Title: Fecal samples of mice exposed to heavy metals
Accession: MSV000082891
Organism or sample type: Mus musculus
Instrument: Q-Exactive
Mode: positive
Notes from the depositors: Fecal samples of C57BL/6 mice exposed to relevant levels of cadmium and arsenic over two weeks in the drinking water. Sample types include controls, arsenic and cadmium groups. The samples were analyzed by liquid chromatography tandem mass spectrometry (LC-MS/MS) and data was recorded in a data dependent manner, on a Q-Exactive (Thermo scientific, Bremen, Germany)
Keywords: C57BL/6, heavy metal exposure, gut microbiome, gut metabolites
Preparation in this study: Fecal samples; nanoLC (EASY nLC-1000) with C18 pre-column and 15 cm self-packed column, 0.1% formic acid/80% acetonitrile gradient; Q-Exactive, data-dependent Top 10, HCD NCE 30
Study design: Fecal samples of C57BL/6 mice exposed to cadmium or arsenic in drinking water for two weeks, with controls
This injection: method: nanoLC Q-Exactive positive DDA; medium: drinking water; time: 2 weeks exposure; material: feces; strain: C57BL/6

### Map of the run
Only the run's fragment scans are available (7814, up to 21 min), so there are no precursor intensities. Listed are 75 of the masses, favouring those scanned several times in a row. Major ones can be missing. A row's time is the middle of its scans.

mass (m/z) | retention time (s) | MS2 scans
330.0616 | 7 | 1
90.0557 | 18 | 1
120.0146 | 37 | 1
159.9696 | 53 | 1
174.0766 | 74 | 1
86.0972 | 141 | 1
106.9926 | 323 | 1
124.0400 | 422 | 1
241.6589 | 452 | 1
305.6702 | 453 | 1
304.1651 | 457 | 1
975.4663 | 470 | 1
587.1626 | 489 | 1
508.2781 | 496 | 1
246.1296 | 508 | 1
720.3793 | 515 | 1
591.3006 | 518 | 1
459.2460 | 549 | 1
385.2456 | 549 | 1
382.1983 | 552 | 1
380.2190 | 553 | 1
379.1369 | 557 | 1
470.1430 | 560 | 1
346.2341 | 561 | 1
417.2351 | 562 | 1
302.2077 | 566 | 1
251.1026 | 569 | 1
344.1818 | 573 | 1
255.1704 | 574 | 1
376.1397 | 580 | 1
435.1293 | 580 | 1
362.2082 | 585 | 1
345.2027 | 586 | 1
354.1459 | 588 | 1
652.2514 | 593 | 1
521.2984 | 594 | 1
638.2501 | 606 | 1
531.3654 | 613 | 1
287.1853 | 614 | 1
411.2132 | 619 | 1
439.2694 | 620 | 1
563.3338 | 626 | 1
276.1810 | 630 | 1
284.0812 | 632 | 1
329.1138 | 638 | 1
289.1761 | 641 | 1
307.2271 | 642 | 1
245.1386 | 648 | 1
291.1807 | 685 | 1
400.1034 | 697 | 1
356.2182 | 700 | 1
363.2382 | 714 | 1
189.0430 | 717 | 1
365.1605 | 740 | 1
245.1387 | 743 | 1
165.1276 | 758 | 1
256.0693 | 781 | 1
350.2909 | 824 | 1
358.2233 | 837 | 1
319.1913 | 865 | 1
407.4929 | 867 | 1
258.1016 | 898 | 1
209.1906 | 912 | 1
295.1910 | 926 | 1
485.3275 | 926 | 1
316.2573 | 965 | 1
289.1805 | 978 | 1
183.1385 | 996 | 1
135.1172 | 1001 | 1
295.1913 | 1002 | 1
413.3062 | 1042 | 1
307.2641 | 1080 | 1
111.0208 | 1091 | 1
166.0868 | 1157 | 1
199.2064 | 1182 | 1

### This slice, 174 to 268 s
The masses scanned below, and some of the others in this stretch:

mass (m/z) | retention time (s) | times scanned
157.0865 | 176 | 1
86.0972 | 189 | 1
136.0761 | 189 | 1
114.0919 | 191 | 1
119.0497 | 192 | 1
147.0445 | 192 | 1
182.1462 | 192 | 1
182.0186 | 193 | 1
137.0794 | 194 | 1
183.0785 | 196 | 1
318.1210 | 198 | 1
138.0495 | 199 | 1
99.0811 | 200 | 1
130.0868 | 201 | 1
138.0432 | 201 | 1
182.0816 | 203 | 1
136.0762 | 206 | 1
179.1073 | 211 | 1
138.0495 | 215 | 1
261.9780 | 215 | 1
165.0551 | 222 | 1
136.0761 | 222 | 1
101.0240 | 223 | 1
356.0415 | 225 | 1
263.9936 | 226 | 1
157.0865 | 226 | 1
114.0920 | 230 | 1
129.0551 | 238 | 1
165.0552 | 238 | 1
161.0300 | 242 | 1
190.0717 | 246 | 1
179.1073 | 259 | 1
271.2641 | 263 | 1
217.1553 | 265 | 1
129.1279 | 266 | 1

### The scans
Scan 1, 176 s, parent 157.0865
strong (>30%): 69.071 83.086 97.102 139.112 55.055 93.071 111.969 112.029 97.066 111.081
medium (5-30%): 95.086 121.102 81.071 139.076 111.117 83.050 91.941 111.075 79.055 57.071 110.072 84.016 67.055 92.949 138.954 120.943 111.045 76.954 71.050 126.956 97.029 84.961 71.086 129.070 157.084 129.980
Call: Ion formula C8H13O3+; adduct and structure open. (p = 1.00).
Annotated peaks:
- 55.055 C4H7+ (C4H6O3 lost)
- 57.071 C4H9+ (C4H4O3 lost)
- 67.055 C5H7+ (C3H6O3 lost)
- 69.071 C5H9+ (C3H4O3 lost)
- 71.050 C4H7O+ (C4H6O2 lost)
- 71.086 C5H11+ (C3H2O3 lost)
- 79.055 C6H7+ (C2H6O3 lost)
- 81.071 C6H9+ (C2H4O3 lost)
- 83.050 C5H7O+ (C3H6O2 lost)
- 83.086 C6H11+ (C2H2O3 lost)
- 93.071 C7H9+ (CH2O2 + H2O lost)
- 95.086 C7H11+ (CH2O3 lost)
- 97.029 C5H5O2+ (C3H8O lost)
- 97.066 C6H9O+ (C2H4O2 lost)
- 111.045 C6H7O2+ (C2H6O lost)
- 111.081 C7H11O+ (CH2O2 lost)
- 139.076 C8H11O2+ (H2O lost)

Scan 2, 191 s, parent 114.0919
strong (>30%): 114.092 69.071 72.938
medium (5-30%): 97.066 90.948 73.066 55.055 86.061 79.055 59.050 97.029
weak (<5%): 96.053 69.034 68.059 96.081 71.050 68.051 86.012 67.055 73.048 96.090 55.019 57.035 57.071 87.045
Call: Ion formula C6H12NO+; adduct and structure open. (p = 1.00).
Annotated peaks:
- 55.055 C4H7+ (C2H5NO lost)
- 59.050 C3H7O+ (C3H5N lost)
- 67.055 C5H7+ (CH5NO lost)
- 68.051 C4H6N+ (C2H6O lost)
- 69.034 C4H5O+ (C2H7N lost)
- 69.071 C5H9+ (CH3NO lost)
- 71.050 C4H7O+ (C2H5N lost)
- 73.066 C4H9O+ (C2H3N lost)
- 79.055 C6H7+ (H2O + NH3 lost)
- 86.061 C4H8NO+ (C2H4 lost)
- 96.081 C6H10N+ (H2O lost)
- 97.066 C6H9O+ (NH3 lost)
- 114.092 C6H12NO+ precursor

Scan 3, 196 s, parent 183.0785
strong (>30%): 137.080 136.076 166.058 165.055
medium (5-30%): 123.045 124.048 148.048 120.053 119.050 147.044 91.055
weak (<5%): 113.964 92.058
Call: Tentative composition C11H12NaO+. Another ion of the same compound would help confirm this. Much of the strong signal is not assigned to this ion.

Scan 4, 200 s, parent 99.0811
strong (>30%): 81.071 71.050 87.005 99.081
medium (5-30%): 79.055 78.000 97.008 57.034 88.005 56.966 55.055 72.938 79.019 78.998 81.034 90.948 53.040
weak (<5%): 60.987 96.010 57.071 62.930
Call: Ion formula C6H11O+; adduct and structure open. (p = 0.92).
Annotated peaks:
- 53.040 C4H5+ (C2H6O lost)
- 55.055 C4H7+ (C2H4O lost)
- 57.034 C3H5O+ (C3H6 lost)
- 71.050 C4H7O+ (C2H4 lost)
- 81.071 C6H9+ (H2O lost)
- 99.081 C6H11O+ precursor

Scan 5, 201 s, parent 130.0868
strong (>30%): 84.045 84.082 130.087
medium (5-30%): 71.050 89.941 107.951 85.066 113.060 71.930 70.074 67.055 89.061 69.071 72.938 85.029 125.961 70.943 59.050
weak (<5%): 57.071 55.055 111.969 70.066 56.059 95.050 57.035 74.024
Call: C6H12NO2+; most likely C6H11NO2 as [M+H]+. No structure assigned. (p = 0.88).
Annotated peaks:
- 55.055 C4H7+ (C2H5NO2 lost)
- 57.071 C4H9+ (C2H3NO2 lost)
- 59.050 C3H7O+ (C3H5NO lost)
- 67.055 C5H7+ (CH5NO2 lost)
- 69.071 C5H9+ (CH3NO2 lost)
- 70.066 C4H8N+ (C2H4O2 lost)
- 71.050 C4H7O+ (C2H5NO lost)
- 84.045 C4H6NO+ (C2H6O lost)
- 84.082 C5H10N+ (CH2O2 lost)
- 85.029 C4H5O2+ (C2H7N lost)
- 85.066 C5H9O+ (CH3NO lost)
- 89.061 C4H9O2+ (C2H3N lost)
- 113.060 C6H9O2+ (NH3 lost)
- 130.087 C6H12NO2+ precursor

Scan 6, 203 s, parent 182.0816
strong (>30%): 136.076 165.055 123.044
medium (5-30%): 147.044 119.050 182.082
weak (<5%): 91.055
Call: [M+H]+ of Tyrosine (C9H11NO3); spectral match. NC(Cc1ccc(O)cc1)C(=O)O. Belongs to Carboxylic acids and derivatives.
Annotated peaks:
- 91.055 C7H7+ (C2H5NO3 lost)
- 119.050 C8H7O+ (CH5NO2 lost)
- 123.044 C7H7O2+ (C2H5NO lost)
- 136.076 C8H10NO+ (CH2O2 lost)
- 147.044 C9H7O2+ (H2O + NH3 lost)
- 165.055 C9H9O3+ (NH3 lost)
- 182.082 C9H12NO3+ precursor

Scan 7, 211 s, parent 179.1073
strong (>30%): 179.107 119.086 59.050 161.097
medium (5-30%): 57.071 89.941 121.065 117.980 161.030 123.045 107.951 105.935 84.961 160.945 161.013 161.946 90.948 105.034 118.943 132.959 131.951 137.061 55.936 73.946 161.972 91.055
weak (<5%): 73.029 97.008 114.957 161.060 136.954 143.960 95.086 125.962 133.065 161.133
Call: C11H15O2+; most likely C11H14O2 as [M+H]+. No structure assigned. (p = 0.94).
Ranked candidates for C11H14O2 [M+H]+:
- 4-tert-Butylbenzoic acid, CC(C)(C)c1ccc(C(=O)O)cc1 0.10
- 1-[4-(2-hydroxypropan-2-yl)phenyl]ethanone, CC(=O)c1ccc(C(C)(C)O)cc1 0.03
- 2-tert-butylbenzoic acid, CC(C)(C)c1ccccc1C(=O)O 0.03
- none of these 0.84
Annotated peaks:
- 57.071 C4H9+ (C7H6O2 lost)
- 59.050 C3H7O+ (C8H8O lost)
- 73.029 C3H5O2+ (C8H10 lost)
- 91.055 C7H7+ (C4H8O2 lost)
- 95.086 C7H11+ (C4H4O2 lost)
- 105.034 C7H5O+ (C4H10O lost)
- 119.086 C9H11+ (C2H4O2 lost)
- 121.065 C8H9O+ (C3H6O lost)
- 123.045 C7H7O2+ (C4H8 lost)
- 133.065 C9H9O+ (C2H6O lost)
- 137.061 C8H9O2+ (C3H6 lost)
- 161.097 C11H13O+ (H2O lost)
- 179.107 C11H15O2+ precursor

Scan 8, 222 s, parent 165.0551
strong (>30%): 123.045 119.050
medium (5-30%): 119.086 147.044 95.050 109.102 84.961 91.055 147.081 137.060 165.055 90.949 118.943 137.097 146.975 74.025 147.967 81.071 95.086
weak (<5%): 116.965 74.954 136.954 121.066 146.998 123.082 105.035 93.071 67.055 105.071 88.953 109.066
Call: Ion formula C9H9O3+; adduct and structure open. (p = 1.00).
Annotated peaks:
- 81.071 C6H9+ (C3O3 lost)
- 91.055 C7H7+ (C2H2O3 lost)
- 95.050 C6H7O+ (C3H2O2 lost)
- 119.050 C8H7O+ (CH2O2 lost)
- 121.066 C8H9O+ (CO2 lost)
- 123.045 C7H7O2+ (C2H2O lost)
- 137.060 C8H9O2+ (CO lost)
- 147.044 C9H7O2+ (H2O lost)
- 165.055 C9H9O3+ precursor

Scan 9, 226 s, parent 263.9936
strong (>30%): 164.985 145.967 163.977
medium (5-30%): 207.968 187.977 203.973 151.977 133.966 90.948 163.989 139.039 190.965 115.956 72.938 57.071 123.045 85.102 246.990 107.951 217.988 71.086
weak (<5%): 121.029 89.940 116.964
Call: Reads as inorganic or metal-containing ion. (p = 0.80)

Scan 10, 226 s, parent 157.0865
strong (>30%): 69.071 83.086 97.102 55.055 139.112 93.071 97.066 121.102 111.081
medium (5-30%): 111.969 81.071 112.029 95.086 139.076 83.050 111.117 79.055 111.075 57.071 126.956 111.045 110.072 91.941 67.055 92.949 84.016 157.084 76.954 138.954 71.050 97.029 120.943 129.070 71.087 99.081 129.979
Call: Ion formula C8H13O3+; adduct and structure open. (p = 0.99).
Annotated peaks:
- 55.055 C4H7+ (C4H6O3 lost)
- 57.071 C4H9+ (C4H4O3 lost)
- 67.055 C5H7+ (C3H6O3 lost)
- 69.071 C5H9+ (C3H4O3 lost)
- 71.050 C4H7O+ (C4H6O2 lost)
- 71.087 C5H11+ (C3H2O3 lost)
- 79.055 C6H7+ (C2H6O3 lost)
- 81.071 C6H9+ (C2H4O3 lost)
- 83.050 C5H7O+ (C3H6O2 lost)
- 83.086 C6H11+ (C2H2O3 lost)
- 93.071 C7H9+ (CH2O2 + H2O lost)
- 95.086 C7H11+ (CH2O3 lost)
- 97.029 C5H5O2+ (C3H8O lost)
- 97.066 C6H9O+ (C2H4O2 lost)
- 99.081 C6H11O+ (C2H2O2 lost)
- 111.045 C6H7O2+ (C2H6O lost)
- 111.081 C7H11O+ (CH2O2 lost)
- 139.076 C8H11O2+ (H2O lost)

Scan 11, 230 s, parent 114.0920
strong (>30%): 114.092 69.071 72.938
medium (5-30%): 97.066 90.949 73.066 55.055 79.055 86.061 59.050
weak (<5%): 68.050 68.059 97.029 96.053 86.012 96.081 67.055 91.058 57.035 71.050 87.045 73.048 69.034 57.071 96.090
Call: Ion formula C6H12NO+; adduct and structure open. (p = 1.00).
Annotated peaks:
- 55.055 C4H7+ (C2H5NO lost)
- 57.035 C3H5O+ (C3H7N lost)
- 59.050 C3H7O+ (C3H5N lost)
- 67.055 C5H7+ (CH5NO lost)
- 68.050 C4H6N+ (C2H6O lost)
- 69.071 C5H9+ (CH3NO lost)
- 73.066 C4H9O+ (C2H3N lost)
- 79.055 C6H7+ (H2O + NH3 lost)
- 86.061 C4H8NO+ (C2H4 lost)
- 96.081 C6H10N+ (H2O lost)
- 97.066 C6H9O+ (NH3 lost)
- 114.092 C6H12NO+ precursor

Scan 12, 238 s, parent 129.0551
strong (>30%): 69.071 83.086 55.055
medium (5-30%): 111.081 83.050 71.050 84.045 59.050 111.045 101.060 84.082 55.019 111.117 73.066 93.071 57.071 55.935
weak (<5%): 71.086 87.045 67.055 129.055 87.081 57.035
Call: Ion formula C6H9O3+; adduct and structure open. Possibly formed in the source. (p = 0.99).
Annotated peaks:
- 55.019 C3H3O+ (C3H6O2 lost)
- 55.055 C4H7+ (C2H2O3 lost)
- 57.071 C4H9+ (C2O3 lost)
- 59.050 C3H7O+ (C3H2O2 lost)
- 71.050 C4H7O+ (C2H2O2 lost)
- 73.066 C4H9O+ (C2O2 lost)
- 83.050 C5H7O+ (CH2O2 lost)
- 87.045 C4H7O2+ (C2H2O lost)
- 101.060 C5H9O2+ (CO lost)
- 111.045 C6H7O2+ (H2O lost)
- 129.055 C6H9O3+ precursor

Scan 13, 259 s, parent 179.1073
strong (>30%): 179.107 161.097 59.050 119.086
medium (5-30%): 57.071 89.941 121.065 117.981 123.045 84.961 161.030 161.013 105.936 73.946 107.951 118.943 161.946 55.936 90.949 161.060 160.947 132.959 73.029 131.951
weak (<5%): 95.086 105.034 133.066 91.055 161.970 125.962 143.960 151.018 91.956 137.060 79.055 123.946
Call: C11H15O2+; most likely C11H14O2 as [M+H]+. No structure assigned. (p = 0.94).
Ranked candidates for C11H14O2 [M+H]+:
- 4-tert-Butylbenzoic acid, CC(C)(C)c1ccc(C(=O)O)cc1 0.10
- 1-[4-(2-hydroxypropan-2-yl)phenyl]ethanone, CC(=O)c1ccc(C(C)(C)O)cc1 0.03
- 2-tert-butylbenzoic acid, CC(C)(C)c1ccccc1C(=O)O 0.03
- none of these 0.84
Annotated peaks:
- 57.071 C4H9+ (C7H6O2 lost)
- 59.050 C3H7O+ (C8H8O lost)
- 73.029 C3H5O2+ (C8H10 lost)
- 79.055 C6H7+ (C5H8O2 lost)
- 91.055 C7H7+ (C4H8O2 lost)
- 95.086 C7H11+ (C4H4O2 lost)
- 105.034 C7H5O+ (C4H10O lost)
- 119.086 C9H11+ (C2H4O2 lost)
- 121.065 C8H9O+ (C3H6O lost)
- 123.045 C7H7O2+ (C4H8 lost)
- 133.066 C9H9O+ (C2H6O lost)
- 137.060 C8H9O2+ (C3H6 lost)
- 161.097 C11H13O+ (H2O lost)
- 179.107 C11H15O2+ precursor

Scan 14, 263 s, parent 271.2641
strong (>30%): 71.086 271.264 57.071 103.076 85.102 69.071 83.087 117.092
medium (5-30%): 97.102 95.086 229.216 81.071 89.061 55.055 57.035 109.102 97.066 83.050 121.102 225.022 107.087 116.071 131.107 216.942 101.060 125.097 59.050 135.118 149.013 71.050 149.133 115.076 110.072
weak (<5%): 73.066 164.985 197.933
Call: C17H35O2+; most likely C17H34O2 as [M+H]+. No structure assigned. (p = 0.97). Likely class: Fatty Acyls.
Ranked candidates for C17H34O2 [M+H]+:
- Methyl hexadecanoate, CCCCCCCCCCCCCCCC(=O)OC 0.38
- none of these 0.62
Annotated peaks:
- 55.055 C4H7+
- 57.035 C3H5O+
- 57.071 C4H9+
- 59.050 C3H7O+
- 69.071 C5H9+
- 71.050 C4H7O+
- 71.086 C5H11+
- 73.066 C4H9O+ (C13H26O lost)
- 81.071 C6H9+
- 83.050 C5H7O+
- 83.087 C6H11+ (C11H24O2 lost)
- 85.102 C6H13+ (C11H22O2 lost)
- 95.086 C7H11+
- 97.066 C6H9O+
- 97.102 C7H13+ (C10H22O2 lost)
- 101.060 C5H9O2+ (C12H26 lost)
- 103.076 C5H11O2+ (C12H24 lost)
- 107.087 C8H11+
- 109.102 C8H13+
- 115.076 C6H11O2+ (C11H24 lost)
- 117.092 C6H13O2+ (C11H22 lost)
- 121.102 C9H13+
- 125.097 C8H13O+
- 131.107 C7H15O2+ (C10H20 lost)
- 135.118 C10H15+
- 149.133 C11H17+
- 271.264 C17H35O2+ precursor

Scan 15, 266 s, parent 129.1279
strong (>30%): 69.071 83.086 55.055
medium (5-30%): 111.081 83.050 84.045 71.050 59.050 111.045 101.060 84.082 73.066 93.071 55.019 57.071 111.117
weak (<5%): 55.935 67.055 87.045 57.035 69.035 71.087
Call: C8H17O+; most likely C8H16O as [M+H]+. No structure assigned. (p = 0.96).
Ranked candidates for C8H16O [M+H]+:
- 1-Octen-3-ol, C=CC(O)CCCCC 0.11
- 3,4-dimethylhexanal, CCC(C)C(C)CC=O 0.03
- none of these 0.86
Annotated peaks:
- 55.055 C4H7+ (C4H10O lost)
- 57.071 C4H9+ (C4H8O lost)
- 59.050 C3H7O+ (C5H10 lost)
- 67.055 C5H7+
- 69.071 C5H9+ (C3H8O lost)
- 71.050 C4H7O+ (C4H10 lost)
- 73.066 C4H9O+ (C4H8 lost)
- 83.086 C6H11+ (C2H6O lost)
- 111.117 C8H15+ (H2O lost)

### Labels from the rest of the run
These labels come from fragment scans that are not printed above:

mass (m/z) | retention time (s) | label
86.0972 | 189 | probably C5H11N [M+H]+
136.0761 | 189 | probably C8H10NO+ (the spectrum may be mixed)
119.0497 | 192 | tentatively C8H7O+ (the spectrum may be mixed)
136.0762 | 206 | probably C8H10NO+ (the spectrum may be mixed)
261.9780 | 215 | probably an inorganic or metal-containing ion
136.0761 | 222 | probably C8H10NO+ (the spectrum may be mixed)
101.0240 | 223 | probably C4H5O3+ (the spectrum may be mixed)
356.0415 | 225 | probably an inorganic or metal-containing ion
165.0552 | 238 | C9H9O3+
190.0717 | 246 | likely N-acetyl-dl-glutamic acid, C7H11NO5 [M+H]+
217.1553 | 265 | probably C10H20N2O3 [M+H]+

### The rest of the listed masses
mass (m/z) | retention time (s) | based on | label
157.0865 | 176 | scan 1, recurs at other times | C8H13O3+ (perhaps background, or a peak's tail)
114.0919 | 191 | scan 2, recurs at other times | C6H12NO+ (perhaps background, or a peak's tail)
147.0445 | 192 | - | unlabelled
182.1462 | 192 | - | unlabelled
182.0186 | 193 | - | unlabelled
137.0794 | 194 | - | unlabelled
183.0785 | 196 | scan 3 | tentatively C11H12NaO+ (the spectrum may be mixed)
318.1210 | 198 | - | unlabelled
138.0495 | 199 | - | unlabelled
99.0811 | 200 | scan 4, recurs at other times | C6H11O+ (perhaps background, or a peak's tail)
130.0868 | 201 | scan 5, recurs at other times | probably C6H11NO2 [M+H]+ (perhaps background, or a peak's tail)
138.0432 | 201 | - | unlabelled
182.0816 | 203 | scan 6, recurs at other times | putatively Tyrosine, C9H11NO3 [M+H]+ (perhaps background, or a peak's tail)
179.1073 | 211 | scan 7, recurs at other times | probably C11H14O2 [M+H]+ (perhaps background, or a peak's tail)
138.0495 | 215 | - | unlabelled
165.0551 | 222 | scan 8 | C9H9O3+
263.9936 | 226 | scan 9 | probably an inorganic or metal-containing ion
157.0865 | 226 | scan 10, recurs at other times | C8H13O3+ (perhaps background, or a peak's tail)
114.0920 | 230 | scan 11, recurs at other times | C6H12NO+ (perhaps background, or a peak's tail)
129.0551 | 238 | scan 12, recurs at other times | C6H9O3+ (perhaps background, or a peak's tail)
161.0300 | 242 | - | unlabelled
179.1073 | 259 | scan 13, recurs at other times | probably C11H14O2 [M+H]+ (perhaps background, or a peak's tail)
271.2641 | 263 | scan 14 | probably C17H34O2 [M+H]+
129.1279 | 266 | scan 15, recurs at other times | probably C8H16O [M+H]+ (perhaps background, or a peak's tail)